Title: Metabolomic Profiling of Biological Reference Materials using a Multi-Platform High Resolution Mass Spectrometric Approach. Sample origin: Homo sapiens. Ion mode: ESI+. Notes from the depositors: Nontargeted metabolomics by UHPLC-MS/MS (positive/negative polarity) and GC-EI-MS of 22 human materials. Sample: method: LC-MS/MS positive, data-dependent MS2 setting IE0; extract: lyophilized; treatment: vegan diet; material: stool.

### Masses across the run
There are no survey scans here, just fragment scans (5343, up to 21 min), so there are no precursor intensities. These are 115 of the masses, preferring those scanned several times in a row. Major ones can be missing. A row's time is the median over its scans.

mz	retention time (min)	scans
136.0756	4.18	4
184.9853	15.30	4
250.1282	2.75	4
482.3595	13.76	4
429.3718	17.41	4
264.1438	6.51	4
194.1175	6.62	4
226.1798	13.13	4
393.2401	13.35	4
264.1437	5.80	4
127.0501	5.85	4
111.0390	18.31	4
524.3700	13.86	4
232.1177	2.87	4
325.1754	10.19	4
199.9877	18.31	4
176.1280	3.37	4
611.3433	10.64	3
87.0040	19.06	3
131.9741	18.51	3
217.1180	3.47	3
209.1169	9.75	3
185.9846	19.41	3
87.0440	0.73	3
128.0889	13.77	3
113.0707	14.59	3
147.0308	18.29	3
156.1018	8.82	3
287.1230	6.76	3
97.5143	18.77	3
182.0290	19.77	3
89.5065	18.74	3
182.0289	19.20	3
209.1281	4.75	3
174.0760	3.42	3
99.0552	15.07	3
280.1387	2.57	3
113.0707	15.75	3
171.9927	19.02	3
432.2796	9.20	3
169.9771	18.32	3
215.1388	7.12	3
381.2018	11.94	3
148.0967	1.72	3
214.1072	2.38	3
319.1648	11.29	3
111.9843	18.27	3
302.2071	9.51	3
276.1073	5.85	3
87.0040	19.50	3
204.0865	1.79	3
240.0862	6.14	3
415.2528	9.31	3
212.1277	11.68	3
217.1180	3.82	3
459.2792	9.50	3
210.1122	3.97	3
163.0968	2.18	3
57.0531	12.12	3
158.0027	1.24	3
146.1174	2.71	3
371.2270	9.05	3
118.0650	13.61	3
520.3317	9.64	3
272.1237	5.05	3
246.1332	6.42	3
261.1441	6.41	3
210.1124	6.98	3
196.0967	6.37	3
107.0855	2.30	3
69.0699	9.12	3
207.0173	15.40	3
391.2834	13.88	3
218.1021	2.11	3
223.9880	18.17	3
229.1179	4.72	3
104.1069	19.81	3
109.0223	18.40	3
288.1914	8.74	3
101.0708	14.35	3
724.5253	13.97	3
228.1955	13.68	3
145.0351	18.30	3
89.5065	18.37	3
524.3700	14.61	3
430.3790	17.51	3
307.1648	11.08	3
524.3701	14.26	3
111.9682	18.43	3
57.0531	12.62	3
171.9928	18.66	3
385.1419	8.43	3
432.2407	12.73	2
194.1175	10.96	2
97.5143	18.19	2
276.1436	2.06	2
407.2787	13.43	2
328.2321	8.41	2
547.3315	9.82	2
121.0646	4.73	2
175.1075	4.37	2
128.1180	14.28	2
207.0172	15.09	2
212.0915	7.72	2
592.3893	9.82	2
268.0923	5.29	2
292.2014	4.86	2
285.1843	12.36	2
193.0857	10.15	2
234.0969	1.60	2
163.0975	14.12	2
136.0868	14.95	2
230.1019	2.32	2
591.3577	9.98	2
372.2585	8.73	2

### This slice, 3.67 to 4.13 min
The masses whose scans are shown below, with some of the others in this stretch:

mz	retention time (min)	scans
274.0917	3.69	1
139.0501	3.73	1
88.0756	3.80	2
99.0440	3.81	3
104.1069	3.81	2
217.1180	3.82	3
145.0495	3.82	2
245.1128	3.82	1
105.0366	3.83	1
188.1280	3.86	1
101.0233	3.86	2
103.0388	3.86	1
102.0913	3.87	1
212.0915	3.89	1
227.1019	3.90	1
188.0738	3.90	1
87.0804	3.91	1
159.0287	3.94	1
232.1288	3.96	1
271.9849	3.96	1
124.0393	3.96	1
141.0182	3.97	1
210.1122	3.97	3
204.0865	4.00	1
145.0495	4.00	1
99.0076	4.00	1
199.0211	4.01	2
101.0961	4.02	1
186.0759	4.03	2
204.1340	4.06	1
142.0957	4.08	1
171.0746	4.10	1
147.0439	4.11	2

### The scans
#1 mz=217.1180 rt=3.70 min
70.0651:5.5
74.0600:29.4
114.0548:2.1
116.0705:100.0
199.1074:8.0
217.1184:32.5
[M+H]+ of C9H16N2O4. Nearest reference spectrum H-thr-pro-oh, CC(O)C(N)C(=O)N1CCCC1C(=O)O; the fit is partial, so an isomer is as likely.
Peak formulas, by exact mass: 217.1184 = C9H17N2O4+ precursor; 199.1074 = C9H15N2O3+ (loss of H2O); 116.0705 = C5H10NO2+ (loss of C4H7NO2); 114.0548 = C5H8NO2+ (loss of C4H9NO2); 74.0600 = C3H8NO+ (loss of C6H9NO3); 70.0651 = C4H8N+ (loss of C5H9NO4)

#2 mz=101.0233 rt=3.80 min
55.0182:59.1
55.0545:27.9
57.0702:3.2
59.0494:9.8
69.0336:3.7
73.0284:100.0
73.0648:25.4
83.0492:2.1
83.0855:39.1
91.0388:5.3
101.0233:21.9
The ion is C4H5O3+.
Peak formulas, by exact mass: 101.0233 = C4H5O3+ precursor; 73.0284 = C3H5O2+ (loss of CO); 55.0182 = C3H3O+ (loss of CH2O2)
Chance of each structure for C4H6O4 [M+H-H2O]+: 0.39 Succinic acid, O=C(O)CCC(=O)O; 0.09 Methylmalonic acid, CC(C(=O)O)C(=O)O; 0.52 none of these

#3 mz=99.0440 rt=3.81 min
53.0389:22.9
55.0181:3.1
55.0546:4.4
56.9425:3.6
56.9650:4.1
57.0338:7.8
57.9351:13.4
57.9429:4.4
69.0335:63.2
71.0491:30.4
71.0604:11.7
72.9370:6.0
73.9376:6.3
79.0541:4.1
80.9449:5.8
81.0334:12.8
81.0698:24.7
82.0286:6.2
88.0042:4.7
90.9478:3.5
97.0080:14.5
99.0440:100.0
The ion is C5H7O2+.
Peak formulas, by exact mass: 99.0440 = C5H7O2+ precursor; 81.0334 = C5H5O+ (loss of H2O); 71.0491 = C4H7O+ (loss of CO); 69.0335 = C4H5O+ (loss of CH2O); 57.0338 = C3H5O+ (loss of C2H2O); 55.0546 = C4H7+ (loss of CO2); 55.0181 = C3H3O+ (loss of C2H4O); 53.0389 = C4H5+ (loss of CH2O2)

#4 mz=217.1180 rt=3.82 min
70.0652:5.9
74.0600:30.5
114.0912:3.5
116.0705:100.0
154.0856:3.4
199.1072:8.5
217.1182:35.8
[M+H]+, C9H16N2O4, CC(O)C(N)C(=O)N1CCCC1C(=O)O, H-thr-pro-oh [level 2] Stereochemistry is not determined. (Carboxylic acids and derivatives).
Peak formulas, by exact mass: 217.1182 = C9H17N2O4+ precursor; 199.1072 = C9H15N2O3+ (loss of H2O); 154.0856 = C8H12NO2+ (loss of CH5NO2); 116.0705 = C5H10NO2+ from *N1CCCC1C(=O)O; 114.0912 = C6H12NO+ (loss of C3H5NO3); 74.0600 = C3H8NO+ (loss of C6H9NO3); 70.0652 = C4H8N+ pyrrolinium (proline/pyrrolidine immonium)

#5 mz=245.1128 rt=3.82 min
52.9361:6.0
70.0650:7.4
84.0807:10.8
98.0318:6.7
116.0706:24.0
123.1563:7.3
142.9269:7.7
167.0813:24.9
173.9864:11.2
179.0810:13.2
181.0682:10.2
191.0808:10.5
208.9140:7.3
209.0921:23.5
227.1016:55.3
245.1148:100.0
Mass differences fit H2O to 227.1016, 2 H2O to 209.0921, 3 H2O to 191.0808, C5H7NO3 to 116.0706. Tentative formulas, best first: C10H17N2O5+ 0.85. If right, neutral C10H16N2O5, [M+H]+. Under C10H17N2O5+: peaks explained: 227.1016 C10H15N2O4+, 209.0921 C10H13N2O3+, 191.0808 C10H11N2O2+, 179.0810 C9H11N2O2+, 167.0813 C8H11N2O2+, 116.0706 C5H10NO2+, 84.0807 C5H10N+, 70.0650 C4H8N+.

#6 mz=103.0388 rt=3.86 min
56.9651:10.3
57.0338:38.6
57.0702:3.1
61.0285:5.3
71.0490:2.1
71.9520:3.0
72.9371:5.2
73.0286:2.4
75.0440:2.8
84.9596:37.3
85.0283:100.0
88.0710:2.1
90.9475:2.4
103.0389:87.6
Ion C4H7O3+, likely [M+H]+ of C4H6O3; structure open.
Peak formulas, by exact mass: 103.0389 = C4H7O3+ precursor; 85.0283 = C4H5O2+ (loss of H2O); 61.0285 = C2H5O2+ (loss of C2H2O); 57.0338 = C3H5O+ (loss of CH2O2)
Chance of each structure for C4H6O3 [M+H]+: 0.09 Acetoacetic acid, CC(=O)CC(=O)O; 0.06 O=C1CC(O)CO1; 0.05 3,4-dihydroxybut-3-en-2-one, CC(=O)C(O)=CO; 0.80 none of these

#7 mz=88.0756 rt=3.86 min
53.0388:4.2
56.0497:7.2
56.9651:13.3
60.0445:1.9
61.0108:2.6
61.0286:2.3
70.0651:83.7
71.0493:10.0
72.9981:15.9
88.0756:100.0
The ion is C4H10NO+.
Peak formulas, by exact mass: 88.0756 = C4H10NO+ precursor; 71.0493 = C4H7O+ (loss of NH3); 70.0651 = C4H8N+ (loss of H2O); 56.0497 = C3H6N+ (loss of CH4O); 53.0388 = C4H5+ (loss of H2O + NH3)

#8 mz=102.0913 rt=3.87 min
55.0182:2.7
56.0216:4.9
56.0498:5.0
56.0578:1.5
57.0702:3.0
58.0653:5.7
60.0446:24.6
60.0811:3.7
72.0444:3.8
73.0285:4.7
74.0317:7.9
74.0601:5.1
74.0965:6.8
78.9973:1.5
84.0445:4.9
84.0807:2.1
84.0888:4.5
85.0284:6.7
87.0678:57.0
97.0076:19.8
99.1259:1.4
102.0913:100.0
The ion is C5H12NO+.
Peak formulas, by exact mass: 102.0913 = C5H12NO+ precursor; 74.0965 = C4H12N+ (loss of CO); 74.0601 = C3H8NO+ (loss of C2H4); 72.0444 = C3H6NO+ (loss of C2H6); 60.0811 = C3H10N+ (loss of C2H2O); 60.0446 = C2H6NO+ (loss of C3H6); 58.0653 = C3H8N+ (loss of C2H4O); 57.0702 = C4H9+ (loss of CH3NO); 56.0498 = C3H6N+ (loss of C2H6O); 55.0182 = C3H3O+

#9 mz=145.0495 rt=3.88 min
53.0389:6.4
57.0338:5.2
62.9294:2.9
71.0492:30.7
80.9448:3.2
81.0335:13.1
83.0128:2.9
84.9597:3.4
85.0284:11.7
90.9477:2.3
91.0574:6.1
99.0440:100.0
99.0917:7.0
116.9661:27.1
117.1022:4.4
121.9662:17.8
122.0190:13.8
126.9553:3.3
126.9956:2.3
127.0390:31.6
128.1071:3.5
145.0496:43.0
The ion is C6H9O4+.
Peak formulas, by exact mass: 145.0496 = C6H9O4+ precursor; 127.0390 = C6H7O3+ (loss of H2O); 99.0440 = C5H7O2+ (loss of CH2O2); 85.0284 = C4H5O2+ (loss of C2H4O2); 81.0335 = C5H5O+ (loss of CH2O2 + H2O); 71.0492 = C4H7O+ (loss of C2H2O3); 57.0338 = C3H5O+ (loss of C3H4O3); 53.0389 = C4H5+ (loss of C2H4O4)

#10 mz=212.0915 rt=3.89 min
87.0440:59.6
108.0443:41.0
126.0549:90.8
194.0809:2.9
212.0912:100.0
The ion is C10H14NO4+.
Peak formulas, by exact mass: 212.0912 = C10H14NO4+ precursor; 126.0549 = C6H8NO2+ (loss of C4H6O2); 108.0443 = C6H6NO+ (loss of C4H8O3); 87.0440 = C4H7O2+ (loss of C6H7NO2)
Chance of each structure for C10H13NO4 [M+H]+: 0.16 4-[2-formyl-5-(hydroxymethyl)pyrrol-1-yl]butanoic acid, O=Cc1ccc(CO)n1CCCC(=O)O; 0.08 4-[5-hydroxy-2-(hydroxymethyl)pyridin-1-ium-1-yl]butanoate, O=C([O-])CCC[n+]1cc(O)ccc1CO; 0.03 4-(3-hydroxy-2-methyl-4-oxo-1-pyridinyl)butanoic acid, Cc1c(O)c(=O)ccn1CCCC(=O)O; 0.73 none of these

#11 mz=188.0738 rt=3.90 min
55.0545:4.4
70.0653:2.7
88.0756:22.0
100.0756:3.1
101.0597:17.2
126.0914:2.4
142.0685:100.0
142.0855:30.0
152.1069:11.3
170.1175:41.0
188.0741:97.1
Ion formula probably C8H14NO2S+.
Peak formulas, by exact mass: 188.0741 = C8H14NO2S+ precursor; 142.0855 = C7H12NO2+ (loss of CH2S); 142.0685 = C7H12NS+ (loss of CH2O2); 101.0597 = C5H9O2+ (loss of C3H5NS); 88.0756 = C4H10NO+ (loss of C4H4OS); 55.0545 = C4H7+ (loss of C4H7NO2S)

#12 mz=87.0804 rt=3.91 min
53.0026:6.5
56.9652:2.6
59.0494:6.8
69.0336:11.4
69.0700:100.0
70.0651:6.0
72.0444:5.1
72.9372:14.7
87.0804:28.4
Ion C5H11O+, likely [M+H]+ of C5H10O; structure open. Likely class: Organooxygen compounds.
Peak formulas, by exact mass: 87.0804 = C5H11O+ precursor; 69.0700 = C5H9+ (loss of H2O); 59.0494 = C3H7O+ (loss of C2H4)
Chance of each structure for C5H10O [M+H]+: 0.19 Cyclopentanol, OC1CCCC1; 0.05 2-methyl-3-buten-2-ol, C=CC(C)(C)O; 0.76 none of these

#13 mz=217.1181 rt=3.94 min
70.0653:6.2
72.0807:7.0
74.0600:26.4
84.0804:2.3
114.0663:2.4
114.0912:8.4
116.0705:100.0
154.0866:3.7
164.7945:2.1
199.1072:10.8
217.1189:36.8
Level 3: C9H16N2O4 | [M+H]+ | H-thr-pro-oh or isomer | O=C(C(N)C(C)O)N1CCCC1C(=O)O.
Peak formulas, by exact mass: 217.1189 = C9H17N2O4+ precursor; 199.1072 = C9H15N2O3+ (loss of H2O); 154.0866 = C8H12NO2+ (loss of CH5NO2); 116.0705 = C5H10NO2+ (loss of C4H7NO2); 114.0912 = C6H12NO+ (loss of C3H5NO3); 84.0804 = C5H10N+ (loss of C4H7NO4); 74.0600 = C3H8NO+ (loss of C6H9NO3); 72.0807 = C4H10N+ (loss of C5H7NO4); 70.0653 = C4H8N+ (loss of C5H9NO4)

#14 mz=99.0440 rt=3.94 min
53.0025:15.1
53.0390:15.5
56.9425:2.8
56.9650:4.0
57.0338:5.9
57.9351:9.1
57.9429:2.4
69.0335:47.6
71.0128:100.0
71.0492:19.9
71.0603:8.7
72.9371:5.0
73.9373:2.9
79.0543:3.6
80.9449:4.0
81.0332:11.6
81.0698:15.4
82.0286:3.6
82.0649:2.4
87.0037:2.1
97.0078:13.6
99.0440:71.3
Ion C5H7O2+, likely [M+H]+ of C5H6O2; structure open.
Peak formulas, by exact mass: 99.0440 = C5H7O2+ precursor; 81.0332 = C5H5O+ (loss of H2O); 71.0492 = C4H7O+ (loss of CO); 71.0128 = C3H3O2+ (loss of C2H4); 69.0335 = C4H5O+ (loss of CH2O); 57.0338 = C3H5O+ (loss of C2H2O); 53.0390 = C4H5+ (loss of CH2O2); 53.0025 = C3HO+ (loss of C2H6O)
Chance of each structure for C5H6O2 [M+H]+: 0.13 Ethyl propiolate, C#CC(=O)OCC; 0.05 2H-pyran-5-one, O=C1C=CCOC1; 0.04 4-methyl-2-oxabicyclo[2.1.0]pentan-3-one, CC12CC1OC2=O; 0.78 none of these

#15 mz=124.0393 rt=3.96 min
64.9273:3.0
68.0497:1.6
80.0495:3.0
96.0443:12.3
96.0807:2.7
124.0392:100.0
Ion C6H6NO2+, likely [M+H]+ of C6H5NO2; structure open.
Peak formulas, by exact mass: 124.0392 = C6H6NO2+ precursor; 96.0443 = C5H6NO+ (loss of CO); 80.0495 = C5H6N+ (loss of CO2); 68.0497 = C4H6N+ (loss of C2O2)
Chance of each structure for C6H5NO2 [M+H]+: 0.37 nicotinic acid, O=C(O)c1cccnc1; 0.05 Isonicotinic acid, O=C(O)c1ccncc1; 0.58 none of these

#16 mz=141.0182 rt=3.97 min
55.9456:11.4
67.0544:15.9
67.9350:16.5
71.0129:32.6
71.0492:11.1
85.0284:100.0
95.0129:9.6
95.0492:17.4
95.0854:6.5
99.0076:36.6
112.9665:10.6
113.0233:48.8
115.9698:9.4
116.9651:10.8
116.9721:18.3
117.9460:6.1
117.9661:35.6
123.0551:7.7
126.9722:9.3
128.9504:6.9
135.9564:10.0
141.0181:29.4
The ion is C6H5O4+.
Peak formulas, by exact mass: 141.0181 = C6H5O4+ precursor; 113.0233 = C5H5O3+ (loss of CO); 99.0076 = C4H3O3+ (loss of C2H2O); 95.0129 = C5H3O2+ (loss of CH2O2); 85.0284 = C4H5O2+ (loss of C2O2); 71.0129 = C3H3O2+ (loss of C3H2O2)

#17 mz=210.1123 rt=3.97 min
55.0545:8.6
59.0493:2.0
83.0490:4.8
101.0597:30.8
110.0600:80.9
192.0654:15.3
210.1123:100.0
The ion is C11H16NO3+.
Peak formulas, by exact mass: 210.1123 = C11H16NO3+ precursor; 110.0600 = C6H8NO+ (loss of C5H8O2); 101.0597 = C5H9O2+ (loss of C6H7NO); 83.0490 = C5H7O+ (loss of C6H9NO2); 55.0545 = C4H7+ (loss of C7H9NO3)

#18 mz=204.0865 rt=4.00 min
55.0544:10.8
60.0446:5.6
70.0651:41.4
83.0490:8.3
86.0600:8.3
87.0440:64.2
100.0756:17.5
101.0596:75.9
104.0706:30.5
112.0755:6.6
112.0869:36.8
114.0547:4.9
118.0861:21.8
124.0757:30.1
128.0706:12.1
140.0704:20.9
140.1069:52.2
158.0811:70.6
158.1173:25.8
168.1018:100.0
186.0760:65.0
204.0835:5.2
Ion C8H14NO5+, likely [M+H]+ of C8H13NO5; structure open. Likely class: Carboxylic acids and derivatives.
Peak formulas, by exact mass: 186.0760 = C8H12NO4+ (loss of H2O); 158.0811 = C7H12NO3+ (loss of CH2O2); 140.0704 = C7H10NO2+ (loss of CH2O2 + H2O); 128.0706 = C6H10NO2+ (loss of C2H4O3); 124.0757 = C7H10NO+ (loss of CH4O4); 118.0861 = C5H12NO2+ (loss of C3H2O3); 114.0547 = C5H8NO2+ (loss of C3H6O3); 112.0755 = C6H10NO+ (loss of C2H4O4); 104.0706 = C4H10NO2+ (loss of C4H4O3); 101.0596 = C5H9O2+ (loss of C3H5NO3); 100.0756 = C5H10NO+ (loss of C3H4O4); 87.0440 = C4H7O2+ (loss of C4H7NO3); 86.0600 = C4H8NO+ (loss of C4H6O4); 83.0490 = C5H7O+ (loss of C3H7NO4); 70.0651 = C4H8N+ (loss of C4H6O5); 60.0446 = C2H6NO+ (loss of C6H8O4); 55.0544 = C4H7+ (loss of C4H7NO5)

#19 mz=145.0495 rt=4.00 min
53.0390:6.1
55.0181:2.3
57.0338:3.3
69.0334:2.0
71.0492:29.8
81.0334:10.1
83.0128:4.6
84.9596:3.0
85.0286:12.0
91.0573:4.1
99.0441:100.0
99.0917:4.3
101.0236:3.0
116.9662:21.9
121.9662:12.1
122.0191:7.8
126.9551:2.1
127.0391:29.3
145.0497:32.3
The ion is C6H9O4+.
Peak formulas, by exact mass: 145.0497 = C6H9O4+ precursor; 127.0391 = C6H7O3+ (loss of H2O); 99.0441 = C5H7O2+ (loss of CH2O2); 85.0286 = C4H5O2+ (loss of C2H4O2); 83.0128 = C4H3O2+ (loss of C2H6O2); 81.0334 = C5H5O+ (loss of CH2O2 + H2O); 71.0492 = C4H7O+ (loss of C2H2O3); 53.0390 = C4H5+ (loss of C2H4O4)

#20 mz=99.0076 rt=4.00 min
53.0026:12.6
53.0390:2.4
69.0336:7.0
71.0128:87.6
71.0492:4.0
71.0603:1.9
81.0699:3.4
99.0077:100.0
The ion is C4H3O3+.
Peak formulas, by exact mass: 99.0077 = C4H3O3+ precursor; 71.0128 = C3H3O2+ (loss of CO); 53.0026 = C3HO+ (loss of CH2O2)
Chance of each structure: 0.22 Fumaric acid, O=C(O)C=CC(=O)O as [M+H-H2O]+; 0.09 3-methylideneoxetane-2,4-dione, C=C1C(=O)OC1=O as [M+H]+; 0.69 none of these

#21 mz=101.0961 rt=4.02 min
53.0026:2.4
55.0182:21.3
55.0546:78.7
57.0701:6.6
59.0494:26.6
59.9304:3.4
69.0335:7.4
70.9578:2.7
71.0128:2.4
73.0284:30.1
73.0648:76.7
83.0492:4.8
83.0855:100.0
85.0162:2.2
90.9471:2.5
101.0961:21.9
Ion C6H13O+, likely [M+H]+ of C6H12O; structure open.
Peak formulas, by exact mass: 101.0961 = C6H13O+ precursor; 83.0855 = C6H11+ (loss of H2O); 73.0648 = C4H9O+ (loss of C2H4); 59.0494 = C3H7O+ (loss of C3H6); 57.0701 = C4H9+ (loss of C2H4O); 55.0546 = C4H7+ (loss of C2H6O)

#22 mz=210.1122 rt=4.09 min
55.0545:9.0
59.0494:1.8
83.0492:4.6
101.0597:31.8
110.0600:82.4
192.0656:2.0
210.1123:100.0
The ion is C11H16NO3+.
Peak formulas, by exact mass: 210.1123 = C11H16NO3+ precursor; 110.0600 = C6H8NO+ (loss of C5H8O2); 101.0597 = C5H9O2+ (loss of C6H7NO); 83.0492 = C5H7O+ (loss of C6H9NO2); 55.0545 = C4H7+ (loss of C7H9NO3)

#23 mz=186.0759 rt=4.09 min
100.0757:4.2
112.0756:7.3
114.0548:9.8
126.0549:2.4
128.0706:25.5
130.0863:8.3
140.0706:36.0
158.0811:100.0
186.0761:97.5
The ion is C8H12NO4+.
Peak formulas, by exact mass: 186.0761 = C8H12NO4+ precursor; 158.0811 = C7H12NO3+ (loss of CO); 140.0706 = C7H10NO2+ (loss of CH2O2); 130.0863 = C6H12NO2+ (loss of C2O2); 128.0706 = C6H10NO2+ (loss of C2H2O2); 114.0548 = C5H8NO2+ (loss of C3H4O2); 112.0756 = C6H10NO+ (loss of C2H2O3); 100.0757 = C5H10NO+ (loss of C3H2O3)

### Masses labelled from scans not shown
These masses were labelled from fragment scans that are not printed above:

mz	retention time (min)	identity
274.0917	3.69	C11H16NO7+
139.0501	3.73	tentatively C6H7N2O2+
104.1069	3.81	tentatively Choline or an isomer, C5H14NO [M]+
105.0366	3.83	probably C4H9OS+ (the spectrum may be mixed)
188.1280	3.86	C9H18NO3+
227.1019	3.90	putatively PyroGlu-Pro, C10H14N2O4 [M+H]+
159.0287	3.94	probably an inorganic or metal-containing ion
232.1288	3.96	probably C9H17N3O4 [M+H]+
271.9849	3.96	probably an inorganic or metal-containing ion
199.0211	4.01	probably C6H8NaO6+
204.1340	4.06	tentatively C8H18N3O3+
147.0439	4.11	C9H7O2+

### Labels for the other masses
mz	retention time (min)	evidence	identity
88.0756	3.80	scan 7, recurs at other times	C4H10NO+ (perhaps background, or a peak's tail)
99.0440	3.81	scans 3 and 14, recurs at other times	probably C5H6O2 [M+H]+ (perhaps background, or a peak's tail)
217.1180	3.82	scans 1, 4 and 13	putatively H-thr-pro-oh, C9H16N2O4 [M+H]+
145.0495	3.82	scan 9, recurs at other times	C6H9O4+ (perhaps background, or a peak's tail)
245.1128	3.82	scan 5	unknown
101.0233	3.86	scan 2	C4H5O3+
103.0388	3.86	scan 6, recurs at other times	probably C4H6O3 [M+H]+ (perhaps background, or a peak's tail)
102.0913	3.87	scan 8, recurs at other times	C5H12NO+ (perhaps background, or a peak's tail)
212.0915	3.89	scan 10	C10H14NO4+
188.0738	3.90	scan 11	tentatively C8H14NO2S+
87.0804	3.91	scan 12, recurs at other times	probably C5H10O [M+H]+ (perhaps background, or a peak's tail)
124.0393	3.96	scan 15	probably C6H5NO2 [M+H]+
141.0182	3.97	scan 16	C6H5O4+
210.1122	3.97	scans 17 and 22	C11H16NO3+
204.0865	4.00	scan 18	probably C8H13NO5 [M+H]+
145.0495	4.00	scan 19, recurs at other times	C6H9O4+ (perhaps background, or a peak's tail)
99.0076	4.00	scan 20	C4H3O3+
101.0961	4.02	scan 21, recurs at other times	probably C6H12O [M+H]+ (perhaps background, or a peak's tail)
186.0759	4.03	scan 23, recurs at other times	C8H12NO4+ (perhaps background, or a peak's tail)
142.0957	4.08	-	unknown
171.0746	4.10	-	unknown